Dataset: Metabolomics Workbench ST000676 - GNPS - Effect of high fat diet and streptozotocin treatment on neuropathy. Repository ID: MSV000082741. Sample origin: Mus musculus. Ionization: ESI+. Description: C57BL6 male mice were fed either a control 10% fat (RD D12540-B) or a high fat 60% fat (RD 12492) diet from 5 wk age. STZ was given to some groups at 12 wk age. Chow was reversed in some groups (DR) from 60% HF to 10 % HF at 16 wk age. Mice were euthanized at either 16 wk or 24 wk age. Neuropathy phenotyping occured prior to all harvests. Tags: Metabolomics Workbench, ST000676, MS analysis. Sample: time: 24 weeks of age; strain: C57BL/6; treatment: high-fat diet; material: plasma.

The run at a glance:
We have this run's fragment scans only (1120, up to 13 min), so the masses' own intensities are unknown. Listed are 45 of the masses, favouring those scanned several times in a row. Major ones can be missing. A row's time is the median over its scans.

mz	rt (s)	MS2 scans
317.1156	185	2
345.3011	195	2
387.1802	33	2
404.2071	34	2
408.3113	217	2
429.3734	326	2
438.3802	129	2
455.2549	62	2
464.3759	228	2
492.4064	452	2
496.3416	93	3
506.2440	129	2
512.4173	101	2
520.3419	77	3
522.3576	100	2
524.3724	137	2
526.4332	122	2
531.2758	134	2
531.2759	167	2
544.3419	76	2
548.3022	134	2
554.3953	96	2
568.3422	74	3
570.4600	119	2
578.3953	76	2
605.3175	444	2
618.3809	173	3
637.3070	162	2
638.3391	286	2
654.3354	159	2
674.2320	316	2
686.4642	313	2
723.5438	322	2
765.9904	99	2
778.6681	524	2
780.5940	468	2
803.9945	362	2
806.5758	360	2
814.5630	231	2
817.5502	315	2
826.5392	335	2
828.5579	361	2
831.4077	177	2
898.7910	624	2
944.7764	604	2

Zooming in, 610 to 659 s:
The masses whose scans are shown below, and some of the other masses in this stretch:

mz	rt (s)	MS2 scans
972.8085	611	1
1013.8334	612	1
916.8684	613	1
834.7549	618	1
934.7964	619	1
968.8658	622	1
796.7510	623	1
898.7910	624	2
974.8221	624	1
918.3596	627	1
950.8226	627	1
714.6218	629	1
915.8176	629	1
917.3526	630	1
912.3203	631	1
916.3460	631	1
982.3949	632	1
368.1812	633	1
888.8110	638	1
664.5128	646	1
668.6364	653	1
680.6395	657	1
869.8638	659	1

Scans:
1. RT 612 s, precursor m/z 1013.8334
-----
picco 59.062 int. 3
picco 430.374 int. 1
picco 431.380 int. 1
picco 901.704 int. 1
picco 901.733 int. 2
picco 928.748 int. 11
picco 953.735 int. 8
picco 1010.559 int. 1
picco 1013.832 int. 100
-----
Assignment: Composition C65H109N2O6+; not identified further. Another ion of the same compound would help confirm this. Estimated probability 0.96.
Peak formulas, by exact mass:
1013.832 = C65H109N2O6+ precursor
928.748 = C64H98NO3+
901.704 = C57H93N2O6+

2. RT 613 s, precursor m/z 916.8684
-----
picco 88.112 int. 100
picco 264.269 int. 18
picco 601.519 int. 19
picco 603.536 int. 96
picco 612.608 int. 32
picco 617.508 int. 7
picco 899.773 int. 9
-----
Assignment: Ion formula probably C59H114NO5+. Estimated probability 0.70.
Peak formulas, by exact mass:
612.608 = C42H78NO+
603.536 = C39H71O4+
264.269 = C18H34N+

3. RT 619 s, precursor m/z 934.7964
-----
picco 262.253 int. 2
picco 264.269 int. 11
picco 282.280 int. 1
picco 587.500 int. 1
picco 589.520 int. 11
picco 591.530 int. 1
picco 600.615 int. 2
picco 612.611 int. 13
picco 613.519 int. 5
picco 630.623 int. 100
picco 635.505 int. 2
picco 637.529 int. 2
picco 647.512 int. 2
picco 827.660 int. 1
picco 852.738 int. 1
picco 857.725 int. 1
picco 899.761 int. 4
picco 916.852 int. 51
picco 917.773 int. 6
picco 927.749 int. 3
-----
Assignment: Ion formula probably C60H104NO6+. Estimated probability 0.89.
Peak formulas, by exact mass:
630.623 = C42H80NO2+
613.519 = C40H69O4+
612.611 = C42H78NO+
589.520 = C38H69O4+
264.269 = C18H34N+

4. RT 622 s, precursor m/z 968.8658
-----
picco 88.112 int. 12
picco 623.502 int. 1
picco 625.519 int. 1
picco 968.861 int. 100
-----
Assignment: Ion formula probably C62H114NO6+. A better scan would help confirm this. Estimated probability 0.72.
Peak formulas, by exact mass:
968.861 = C62H114NO6+ precursor
625.519 = C41H69O4+

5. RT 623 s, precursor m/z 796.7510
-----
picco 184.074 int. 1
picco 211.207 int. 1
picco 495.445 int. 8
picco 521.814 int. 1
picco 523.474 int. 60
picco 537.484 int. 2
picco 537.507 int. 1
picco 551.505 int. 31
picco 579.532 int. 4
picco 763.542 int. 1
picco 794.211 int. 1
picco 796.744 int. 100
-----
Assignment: Ion formula probably C49H98NO6+.
Peak formulas, by exact mass:
796.744 = C49H98NO6+ precursor
579.532 = C37H71O4+
551.505 = C35H67O4+
523.474 = C33H63O4+
495.445 = C31H59O4+

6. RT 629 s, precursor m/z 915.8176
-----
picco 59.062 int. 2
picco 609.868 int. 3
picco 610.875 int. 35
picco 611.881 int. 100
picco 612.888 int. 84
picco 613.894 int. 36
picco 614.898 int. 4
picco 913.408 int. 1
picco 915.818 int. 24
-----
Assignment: Composition C57H107N2O6+; not identified further. Another ion of the same compound would help confirm this. Much of the strong signal is not assigned to this ion.

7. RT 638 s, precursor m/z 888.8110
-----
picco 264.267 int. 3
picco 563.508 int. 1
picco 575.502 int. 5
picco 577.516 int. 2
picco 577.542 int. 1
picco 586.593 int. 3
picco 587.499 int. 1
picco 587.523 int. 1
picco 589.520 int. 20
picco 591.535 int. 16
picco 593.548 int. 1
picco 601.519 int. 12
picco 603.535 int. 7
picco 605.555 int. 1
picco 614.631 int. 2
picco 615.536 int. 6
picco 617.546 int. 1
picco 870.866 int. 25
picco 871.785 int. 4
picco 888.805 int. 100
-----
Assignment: Composition C56H106NO6+; not identified further. Estimated probability 0.99. Class: Glycerolipids.
Peak formulas, by exact mass:
888.805 = C56H106NO6+ precursor
615.536 = C40H71O4+
603.535 = C39H71O4+
601.519 = C39H69O4+
591.535 = C38H71O4+
589.520 = C38H69O4+
587.499 = C38H67O4+
586.593 = C40H76NO+
577.516 = C37H69O4+
575.502 = C37H67O4+
264.267 = C18H34N+

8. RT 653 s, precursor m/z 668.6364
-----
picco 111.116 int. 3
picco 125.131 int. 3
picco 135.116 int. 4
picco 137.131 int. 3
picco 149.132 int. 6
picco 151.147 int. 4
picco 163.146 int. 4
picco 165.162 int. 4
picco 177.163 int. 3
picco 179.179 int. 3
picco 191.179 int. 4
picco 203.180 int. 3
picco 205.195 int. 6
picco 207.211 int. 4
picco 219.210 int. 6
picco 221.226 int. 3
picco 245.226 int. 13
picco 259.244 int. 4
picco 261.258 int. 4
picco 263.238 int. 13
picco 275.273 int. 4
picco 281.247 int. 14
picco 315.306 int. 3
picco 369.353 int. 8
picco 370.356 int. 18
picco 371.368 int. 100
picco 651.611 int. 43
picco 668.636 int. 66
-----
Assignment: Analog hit: CE 18:2 | [M+NH4]+ | delta +2.0157 | +H2. (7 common, 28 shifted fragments) Formula C45H78O2, [M+NH4]+. The formula is firmer than the structure.
Peak formulas, by exact mass:
668.636 = C45H82NO2+ precursor
371.368 = C27H47+
369.353 = C27H45+
315.306 = C23H39+
275.273 = C20H35+
261.258 = C19H33+
259.244 = C19H31+
245.226 = C18H29+
221.226 = C16H29+
219.210 = C16H27+
207.211 = C15H27+
205.195 = C15H25+
203.180 = C15H23+
191.179 = C14H23+
179.179 = C13H23+
177.163 = C13H21+
165.162 = C12H21+
151.147 = C11H19+
149.132 = C11H17+
137.131 = C10H17+
135.116 = C10H15+
111.116 = C8H15+

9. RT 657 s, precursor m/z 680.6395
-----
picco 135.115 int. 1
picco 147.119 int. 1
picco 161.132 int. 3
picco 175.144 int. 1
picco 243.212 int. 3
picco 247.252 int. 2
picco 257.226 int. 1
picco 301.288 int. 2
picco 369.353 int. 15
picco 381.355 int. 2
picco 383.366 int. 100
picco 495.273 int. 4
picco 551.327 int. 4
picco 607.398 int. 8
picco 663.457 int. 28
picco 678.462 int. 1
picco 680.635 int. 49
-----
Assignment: Likely SE 28:1/18:2, CCCCCC=CCC=CCCCCCCCC(=O)OC1CCC2(C)C(=CCC3C2CCC2(C)C(C(C)CCC(C)C(C)C)CCC32)C1 or a close isomer (C46H78O2, [M+NH4]+). Estimated probability 0.81. Class: Steroids and steroid derivatives.
Peak formulas, by exact mass:
680.635 = C46H82NO2+ precursor
383.366 = C28H47+
369.353 = C27H45+
Ranked candidates for C46H78O2 [M+NH4]+:
SE 28:1/18:2, CCCCCC=CCC=CCCCCCCCC(=O)OC1CCC2(C)C(=CCC3C2CCC2(C)C(C(C)CCC(C)C(C)C)CCC32)C1 (0.46)
CCCCCC=CCC=CCCCCCCCC(=O)OC1CCC2(C)C(=CCC3(C)C2CCC2(C)C(C(C)CCCC(C)C)CCC23)C1 (0.12)
CCCCCC=CCC=CCCCCCCCC(=O)OC1CCC2(C)C(=CCC3C2CCC2(C)C(C(C)CCCCC(C)C)CCC32)C1 (0.04)
something else (0.38)

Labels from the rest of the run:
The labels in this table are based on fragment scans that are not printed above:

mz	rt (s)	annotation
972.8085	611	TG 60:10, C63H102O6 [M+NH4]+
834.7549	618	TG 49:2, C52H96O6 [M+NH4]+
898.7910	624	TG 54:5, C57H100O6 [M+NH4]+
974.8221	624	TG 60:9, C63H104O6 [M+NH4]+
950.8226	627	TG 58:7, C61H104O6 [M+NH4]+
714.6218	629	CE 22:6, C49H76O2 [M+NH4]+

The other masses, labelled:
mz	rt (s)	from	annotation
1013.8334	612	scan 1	probably C65H109N2O6+
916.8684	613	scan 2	tentatively C59H114NO5+
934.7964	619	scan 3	tentatively C60H104NO6+
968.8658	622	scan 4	tentatively C62H114NO6+
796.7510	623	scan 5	tentatively C49H98NO6+
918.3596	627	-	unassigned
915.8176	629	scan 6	probably C57H107N2O6+ (the spectrum may be mixed)
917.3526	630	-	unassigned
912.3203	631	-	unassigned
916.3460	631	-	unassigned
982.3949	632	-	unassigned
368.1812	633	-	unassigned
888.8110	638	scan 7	C56H106NO6+
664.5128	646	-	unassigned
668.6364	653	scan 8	probably C45H78O2 [M+NH4]+
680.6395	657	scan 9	likely SE 28:1/18:2 or an isomer, C46H78O2 [M+NH4]+
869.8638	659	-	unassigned